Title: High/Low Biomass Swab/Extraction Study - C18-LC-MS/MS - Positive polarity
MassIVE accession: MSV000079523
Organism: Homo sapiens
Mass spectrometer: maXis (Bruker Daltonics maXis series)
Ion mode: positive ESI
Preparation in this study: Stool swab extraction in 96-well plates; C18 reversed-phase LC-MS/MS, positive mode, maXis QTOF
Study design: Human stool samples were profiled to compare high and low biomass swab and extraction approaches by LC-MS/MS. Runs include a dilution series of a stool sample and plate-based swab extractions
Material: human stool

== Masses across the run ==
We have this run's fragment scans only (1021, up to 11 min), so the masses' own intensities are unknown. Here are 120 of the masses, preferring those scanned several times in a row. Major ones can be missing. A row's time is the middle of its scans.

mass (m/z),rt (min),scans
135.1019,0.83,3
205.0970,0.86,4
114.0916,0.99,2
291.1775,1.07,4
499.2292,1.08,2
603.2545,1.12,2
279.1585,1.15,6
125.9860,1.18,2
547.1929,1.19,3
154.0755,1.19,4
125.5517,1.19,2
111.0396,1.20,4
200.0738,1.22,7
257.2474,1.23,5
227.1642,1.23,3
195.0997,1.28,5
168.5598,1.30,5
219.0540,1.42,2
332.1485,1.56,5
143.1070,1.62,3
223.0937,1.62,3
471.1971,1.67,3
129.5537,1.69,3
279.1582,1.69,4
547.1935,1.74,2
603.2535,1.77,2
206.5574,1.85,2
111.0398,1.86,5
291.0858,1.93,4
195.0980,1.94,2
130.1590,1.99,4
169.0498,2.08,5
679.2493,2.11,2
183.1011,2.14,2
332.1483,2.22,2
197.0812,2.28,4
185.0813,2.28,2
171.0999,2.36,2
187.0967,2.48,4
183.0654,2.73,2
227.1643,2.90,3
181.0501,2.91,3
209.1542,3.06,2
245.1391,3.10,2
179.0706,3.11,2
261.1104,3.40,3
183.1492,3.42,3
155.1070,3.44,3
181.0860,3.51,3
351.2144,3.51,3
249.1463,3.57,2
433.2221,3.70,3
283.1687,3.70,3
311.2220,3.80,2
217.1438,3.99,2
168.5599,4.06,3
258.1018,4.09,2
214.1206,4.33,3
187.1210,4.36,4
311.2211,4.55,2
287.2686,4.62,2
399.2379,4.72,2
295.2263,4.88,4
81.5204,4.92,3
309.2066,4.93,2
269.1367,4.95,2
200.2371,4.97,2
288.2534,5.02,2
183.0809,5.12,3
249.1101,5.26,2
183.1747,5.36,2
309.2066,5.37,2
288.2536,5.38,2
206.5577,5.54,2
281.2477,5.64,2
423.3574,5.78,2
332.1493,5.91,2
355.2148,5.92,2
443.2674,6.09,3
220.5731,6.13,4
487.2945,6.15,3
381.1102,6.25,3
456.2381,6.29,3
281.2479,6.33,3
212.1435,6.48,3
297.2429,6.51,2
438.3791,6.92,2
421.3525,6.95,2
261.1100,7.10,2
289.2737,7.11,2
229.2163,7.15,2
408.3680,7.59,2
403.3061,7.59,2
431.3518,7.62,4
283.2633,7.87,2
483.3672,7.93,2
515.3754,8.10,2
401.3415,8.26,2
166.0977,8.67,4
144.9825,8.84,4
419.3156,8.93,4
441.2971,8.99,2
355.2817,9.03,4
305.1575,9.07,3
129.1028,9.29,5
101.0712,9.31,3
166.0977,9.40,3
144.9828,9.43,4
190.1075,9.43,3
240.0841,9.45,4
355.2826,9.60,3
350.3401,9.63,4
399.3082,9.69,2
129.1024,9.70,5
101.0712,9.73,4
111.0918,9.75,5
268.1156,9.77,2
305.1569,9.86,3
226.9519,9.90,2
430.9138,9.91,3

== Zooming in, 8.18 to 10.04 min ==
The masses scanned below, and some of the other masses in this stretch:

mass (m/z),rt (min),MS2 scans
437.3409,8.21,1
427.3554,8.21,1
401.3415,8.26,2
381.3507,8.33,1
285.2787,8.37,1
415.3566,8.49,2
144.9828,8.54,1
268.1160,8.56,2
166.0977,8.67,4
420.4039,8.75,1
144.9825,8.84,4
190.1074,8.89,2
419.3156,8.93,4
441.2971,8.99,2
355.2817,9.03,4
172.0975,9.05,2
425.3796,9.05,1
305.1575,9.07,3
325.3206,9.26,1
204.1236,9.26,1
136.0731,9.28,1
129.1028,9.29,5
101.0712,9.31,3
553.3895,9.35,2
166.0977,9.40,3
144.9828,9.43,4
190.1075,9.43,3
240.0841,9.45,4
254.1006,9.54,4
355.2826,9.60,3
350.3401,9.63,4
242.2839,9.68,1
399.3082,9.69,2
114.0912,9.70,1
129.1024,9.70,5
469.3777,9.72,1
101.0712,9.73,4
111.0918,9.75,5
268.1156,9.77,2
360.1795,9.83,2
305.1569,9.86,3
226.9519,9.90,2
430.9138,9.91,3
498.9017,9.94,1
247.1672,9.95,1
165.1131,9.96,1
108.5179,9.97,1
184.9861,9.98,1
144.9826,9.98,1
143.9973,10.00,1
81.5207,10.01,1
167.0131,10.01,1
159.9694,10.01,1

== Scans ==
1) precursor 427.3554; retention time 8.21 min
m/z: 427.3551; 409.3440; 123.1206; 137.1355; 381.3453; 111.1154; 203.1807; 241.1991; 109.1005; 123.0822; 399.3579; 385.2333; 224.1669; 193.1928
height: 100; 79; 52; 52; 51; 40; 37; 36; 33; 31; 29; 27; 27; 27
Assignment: Best ion formula, uncertain: C29H47O2+. A better scan would help confirm this. Some main peaks are unassigned, so the spectrum may be mixed.

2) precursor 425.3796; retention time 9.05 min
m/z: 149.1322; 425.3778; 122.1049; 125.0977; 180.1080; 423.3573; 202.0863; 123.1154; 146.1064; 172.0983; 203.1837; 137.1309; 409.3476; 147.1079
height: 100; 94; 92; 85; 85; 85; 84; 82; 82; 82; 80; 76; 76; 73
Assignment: Fragment formulas: 149.1322 C11H17+, 125.0977 C8H13O+, 123.1154 C9H15+. Best ion formula, uncertain: C30H49O+. Some main peaks are unassigned, so the spectrum may be mixed.

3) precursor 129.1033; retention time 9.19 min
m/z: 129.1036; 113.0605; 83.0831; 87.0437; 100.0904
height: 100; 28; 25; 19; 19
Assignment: Best ion formula, uncertain: C6H13N2O+. A better scan would help confirm this.

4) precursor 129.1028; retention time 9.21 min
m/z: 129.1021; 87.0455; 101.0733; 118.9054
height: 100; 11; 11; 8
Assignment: Best ion formula, uncertain: C6H13N2O+. A better scan would help confirm this.

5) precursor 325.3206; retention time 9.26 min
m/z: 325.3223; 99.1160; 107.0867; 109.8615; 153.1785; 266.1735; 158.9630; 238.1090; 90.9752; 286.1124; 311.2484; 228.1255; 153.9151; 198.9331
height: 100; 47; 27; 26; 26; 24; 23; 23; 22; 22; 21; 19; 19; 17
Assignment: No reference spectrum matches. No confident formula. Fragments with one fitting formula: 107.0867 C8H11+, 99.1160 C7H15+.

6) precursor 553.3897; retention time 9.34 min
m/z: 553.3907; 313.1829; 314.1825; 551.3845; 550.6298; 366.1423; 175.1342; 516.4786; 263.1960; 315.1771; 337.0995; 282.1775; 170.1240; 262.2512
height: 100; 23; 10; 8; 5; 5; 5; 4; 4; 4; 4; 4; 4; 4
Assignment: Best ion formula, uncertain: C30H58NaO5S+. This ion alone may not settle the call.

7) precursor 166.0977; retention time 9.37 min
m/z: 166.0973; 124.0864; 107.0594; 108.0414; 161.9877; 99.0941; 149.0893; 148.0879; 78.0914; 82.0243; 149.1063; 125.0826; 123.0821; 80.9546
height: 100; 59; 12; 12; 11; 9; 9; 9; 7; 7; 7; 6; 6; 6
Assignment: Ion C8H12N3O+, likely [M+H]+ of C8H11N3O; structure open. A better scan would help confirm this.
Chance of each structure for C8H11N3O [M+H]+:
N-(4,6-dimethylpyrimidin-2-yl)acetamide, CC(=O)Nc1nc(C)cc(C)n1: 10%
not listed: 90%

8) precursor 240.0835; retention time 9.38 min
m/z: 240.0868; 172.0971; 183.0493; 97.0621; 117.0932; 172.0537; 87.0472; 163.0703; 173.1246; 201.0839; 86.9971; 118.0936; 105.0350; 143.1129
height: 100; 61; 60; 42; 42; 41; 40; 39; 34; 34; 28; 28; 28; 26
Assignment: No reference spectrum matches. No confident formula.

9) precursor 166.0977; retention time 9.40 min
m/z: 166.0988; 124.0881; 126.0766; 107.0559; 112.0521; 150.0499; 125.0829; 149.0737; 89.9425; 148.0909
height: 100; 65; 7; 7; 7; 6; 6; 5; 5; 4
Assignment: Best ion formula, uncertain: C8H12N3O+.
Chance of each structure for C8H11N3O [M+H]+:
N-(2,4-diaminophenyl)acetamide, CC(=O)Nc1ccc(N)cc1N: 16%
CC(=O)Nc1nc(N)ccc1C (in silico): 3%
CC(=O)Nc1cc(C)cc(N)n1 (in silico): 3%
not listed: 78%

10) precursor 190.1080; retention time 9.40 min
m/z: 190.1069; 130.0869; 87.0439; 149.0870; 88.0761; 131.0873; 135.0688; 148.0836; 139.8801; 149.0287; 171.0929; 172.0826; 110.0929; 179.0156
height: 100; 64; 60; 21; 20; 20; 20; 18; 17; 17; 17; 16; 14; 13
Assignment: Best ion formula, uncertain: C8H16NO4+.

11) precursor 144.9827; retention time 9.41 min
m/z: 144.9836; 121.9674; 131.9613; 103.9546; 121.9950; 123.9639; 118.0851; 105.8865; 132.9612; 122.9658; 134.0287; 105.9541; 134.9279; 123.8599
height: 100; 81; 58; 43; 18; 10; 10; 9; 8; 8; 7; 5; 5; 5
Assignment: Reads as iron adduct ion (FeC3H7NO2+).

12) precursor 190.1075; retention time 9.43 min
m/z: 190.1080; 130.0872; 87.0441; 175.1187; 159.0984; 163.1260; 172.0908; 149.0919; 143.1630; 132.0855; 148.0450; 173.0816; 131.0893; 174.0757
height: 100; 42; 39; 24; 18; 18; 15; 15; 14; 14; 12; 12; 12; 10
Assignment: Best ion formula, uncertain: C8H16NO4+.

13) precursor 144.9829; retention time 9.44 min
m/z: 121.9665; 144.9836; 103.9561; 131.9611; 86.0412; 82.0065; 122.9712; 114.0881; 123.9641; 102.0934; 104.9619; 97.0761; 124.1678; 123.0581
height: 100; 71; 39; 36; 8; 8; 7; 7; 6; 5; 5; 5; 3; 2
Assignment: Reads as iron adduct ion (FeC3H7NO2+). A better scan would help confirm this.

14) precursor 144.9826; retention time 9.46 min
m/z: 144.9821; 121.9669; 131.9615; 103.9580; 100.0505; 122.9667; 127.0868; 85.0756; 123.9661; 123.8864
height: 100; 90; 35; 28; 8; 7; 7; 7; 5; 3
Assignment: Reads as iron adduct ion (FeC3H7NO2+). A better scan would help confirm this.

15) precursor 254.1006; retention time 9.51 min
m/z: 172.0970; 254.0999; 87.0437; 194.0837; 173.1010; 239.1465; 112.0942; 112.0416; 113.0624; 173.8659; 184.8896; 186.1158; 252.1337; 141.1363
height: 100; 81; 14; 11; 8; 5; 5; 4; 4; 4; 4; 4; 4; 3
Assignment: [M+Na]+ of C10H17NO5; best candidate, uncertain: 2-[acetyl(2-acetyloxyethyl)amino]ethyl acetate, CC(=O)OCCN(CCOC(C)=O)C(C)=O. Likely class: Carboxylic acids and derivatives. A better scan would help confirm this.
Chance of each structure for C10H17NO5 [M+Na]+:
2-[acetyl(2-acetyloxyethyl)amino]ethyl acetate, CC(=O)OCCN(CCOC(C)=O)C(C)=O: 54%
not listed: 46%

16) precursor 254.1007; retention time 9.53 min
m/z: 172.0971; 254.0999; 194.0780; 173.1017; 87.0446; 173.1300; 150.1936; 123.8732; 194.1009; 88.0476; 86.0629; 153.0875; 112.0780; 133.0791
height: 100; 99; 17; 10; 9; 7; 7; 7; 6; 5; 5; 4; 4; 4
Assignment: [M+Na]+ of C10H17NO5; best candidate, uncertain: 2-[acetyl(2-acetyloxyethyl)amino]ethyl acetate, CC(=O)OCCN(CCOC(C)=O)C(C)=O. Likely class: Carboxylic acids and derivatives. A better scan would help confirm this.
Chance of each structure for C10H17NO5 [M+Na]+:
2-[acetyl(2-acetyloxyethyl)amino]ethyl acetate, CC(=O)OCCN(CCOC(C)=O)C(C)=O: 53%
not listed: 47%

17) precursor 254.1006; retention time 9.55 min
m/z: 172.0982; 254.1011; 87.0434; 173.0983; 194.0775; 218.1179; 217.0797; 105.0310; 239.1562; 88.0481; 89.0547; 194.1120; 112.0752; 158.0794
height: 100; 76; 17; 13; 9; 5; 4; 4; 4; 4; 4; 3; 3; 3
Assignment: Ion C10H17NNaO5+, likely [M+Na]+ of C10H17NO5; structure open. Likely class: Carboxylic acids and derivatives.
Chance of each structure for C10H17NO5 [M+Na]+:
2-[acetyl(2-acetyloxyethyl)amino]ethyl acetate, CC(=O)OCCN(CCOC(C)=O)C(C)=O: 42%
(2-acetamido-3-acetyloxybutyl) acetate, CC(=O)NC(COC(C)=O)C(C)OC(C)=O: 4%
CC(=O)OCC(COC(C)=O)N(C)C(C)=O (in silico): 3%
not listed: 51%

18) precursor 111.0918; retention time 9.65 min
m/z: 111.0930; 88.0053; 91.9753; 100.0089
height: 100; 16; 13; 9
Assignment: Best ion formula, uncertain: C6H11N2+.

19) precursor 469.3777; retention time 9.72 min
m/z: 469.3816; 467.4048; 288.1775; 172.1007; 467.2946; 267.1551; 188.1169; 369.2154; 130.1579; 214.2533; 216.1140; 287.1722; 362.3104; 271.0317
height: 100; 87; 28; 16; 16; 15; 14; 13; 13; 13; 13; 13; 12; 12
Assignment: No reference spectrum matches. No confident formula. Fragments with one fitting formula: 130.1579 C8H20N+.

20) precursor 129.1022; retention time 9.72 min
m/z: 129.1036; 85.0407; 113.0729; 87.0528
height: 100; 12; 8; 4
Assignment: Ion C6H13N2O+, likely [M+H]+ of C6H12N2O; structure open. A better scan would help confirm this.

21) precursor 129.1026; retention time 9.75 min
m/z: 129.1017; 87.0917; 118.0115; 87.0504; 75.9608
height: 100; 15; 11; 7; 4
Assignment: Ion C6H13N2O+, likely [M+H]+ of C6H12N2O; structure open.

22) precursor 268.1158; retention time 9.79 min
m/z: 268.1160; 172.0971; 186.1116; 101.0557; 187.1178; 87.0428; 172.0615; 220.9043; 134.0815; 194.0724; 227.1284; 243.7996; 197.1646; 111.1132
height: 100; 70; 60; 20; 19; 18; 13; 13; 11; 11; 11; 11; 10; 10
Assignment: Ion C11H19NNaO5+, likely [M+Na]+ of C11H19NO5; structure open. Likely class: Carboxylic acids and derivatives. A better scan would help confirm this.
Chance of each structure for C11H19NO5 [M+Na]+:
CCC(=O)OCCN(CCOC(C)=O)C(C)=O (in silico): 9%
2-[formyl(2-propanoyloxyethyl)amino]ethyl propanoate, CCC(=O)OCCN(C=O)CCOC(=O)CC: 8%
not listed: 83%

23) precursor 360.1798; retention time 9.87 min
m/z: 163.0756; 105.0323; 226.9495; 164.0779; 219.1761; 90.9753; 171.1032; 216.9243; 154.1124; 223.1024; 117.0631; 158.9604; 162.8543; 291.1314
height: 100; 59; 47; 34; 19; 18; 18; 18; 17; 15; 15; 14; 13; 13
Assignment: Best ion formula, uncertain: C20H26NO5+. A better scan would help confirm this. Some main peaks are unassigned, so the spectrum may be mixed.

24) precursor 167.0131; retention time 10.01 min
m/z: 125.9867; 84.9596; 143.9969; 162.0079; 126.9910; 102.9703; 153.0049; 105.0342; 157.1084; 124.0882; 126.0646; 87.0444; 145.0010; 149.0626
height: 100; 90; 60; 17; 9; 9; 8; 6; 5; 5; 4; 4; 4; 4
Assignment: Likely inorganic or metal-containing ion.

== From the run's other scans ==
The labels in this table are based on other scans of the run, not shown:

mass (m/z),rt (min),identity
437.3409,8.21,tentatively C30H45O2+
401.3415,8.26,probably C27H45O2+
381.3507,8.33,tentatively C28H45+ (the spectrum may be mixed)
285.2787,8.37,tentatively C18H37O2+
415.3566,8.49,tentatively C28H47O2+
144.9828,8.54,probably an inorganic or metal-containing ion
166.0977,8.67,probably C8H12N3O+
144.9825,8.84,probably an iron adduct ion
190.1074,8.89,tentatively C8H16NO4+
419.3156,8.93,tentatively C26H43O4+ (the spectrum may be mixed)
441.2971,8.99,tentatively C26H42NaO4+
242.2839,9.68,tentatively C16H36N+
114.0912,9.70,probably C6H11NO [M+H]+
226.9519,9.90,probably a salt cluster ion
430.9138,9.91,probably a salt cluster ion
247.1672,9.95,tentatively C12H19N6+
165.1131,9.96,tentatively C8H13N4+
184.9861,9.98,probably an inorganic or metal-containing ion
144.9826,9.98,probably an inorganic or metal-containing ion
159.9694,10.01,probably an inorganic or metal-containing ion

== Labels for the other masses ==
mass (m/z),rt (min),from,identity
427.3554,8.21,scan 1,tentatively C29H47O2+ (the spectrum may be mixed)
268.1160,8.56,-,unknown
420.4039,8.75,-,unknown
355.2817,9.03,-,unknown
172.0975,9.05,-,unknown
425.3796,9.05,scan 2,tentatively C30H49O+ (the spectrum may be mixed)
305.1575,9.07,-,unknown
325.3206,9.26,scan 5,unknown
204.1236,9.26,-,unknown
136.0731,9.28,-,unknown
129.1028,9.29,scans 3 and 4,tentatively C6H13N2O+
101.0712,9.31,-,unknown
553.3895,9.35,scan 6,tentatively C30H58NaO5S+
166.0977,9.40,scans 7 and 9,probably C8H11N3O [M+H]+
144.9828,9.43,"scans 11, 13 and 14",probably an iron adduct ion
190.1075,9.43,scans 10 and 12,tentatively C8H16NO4+
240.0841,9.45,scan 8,unknown
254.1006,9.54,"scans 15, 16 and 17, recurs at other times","tentatively 2-[acetyl(2-acetyloxyethyl)amino]ethyl acetate, C10H17NO5 [M+Na]+, usually a lab contaminant (perhaps background, or a peak's tail)"
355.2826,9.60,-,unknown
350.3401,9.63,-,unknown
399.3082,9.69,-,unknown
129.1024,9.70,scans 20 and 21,probably C6H12N2O [M+H]+
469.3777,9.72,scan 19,unknown
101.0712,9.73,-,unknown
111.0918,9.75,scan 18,tentatively C6H11N2+
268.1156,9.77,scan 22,probably C11H19NO5 [M+Na]+
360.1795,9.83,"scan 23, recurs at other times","tentatively C20H26NO5+ (the spectrum may be mixed) (perhaps background, or a peak's tail)"
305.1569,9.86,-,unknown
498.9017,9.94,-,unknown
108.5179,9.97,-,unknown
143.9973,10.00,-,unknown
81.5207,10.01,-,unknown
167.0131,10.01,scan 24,probably an inorganic or metal-containing ion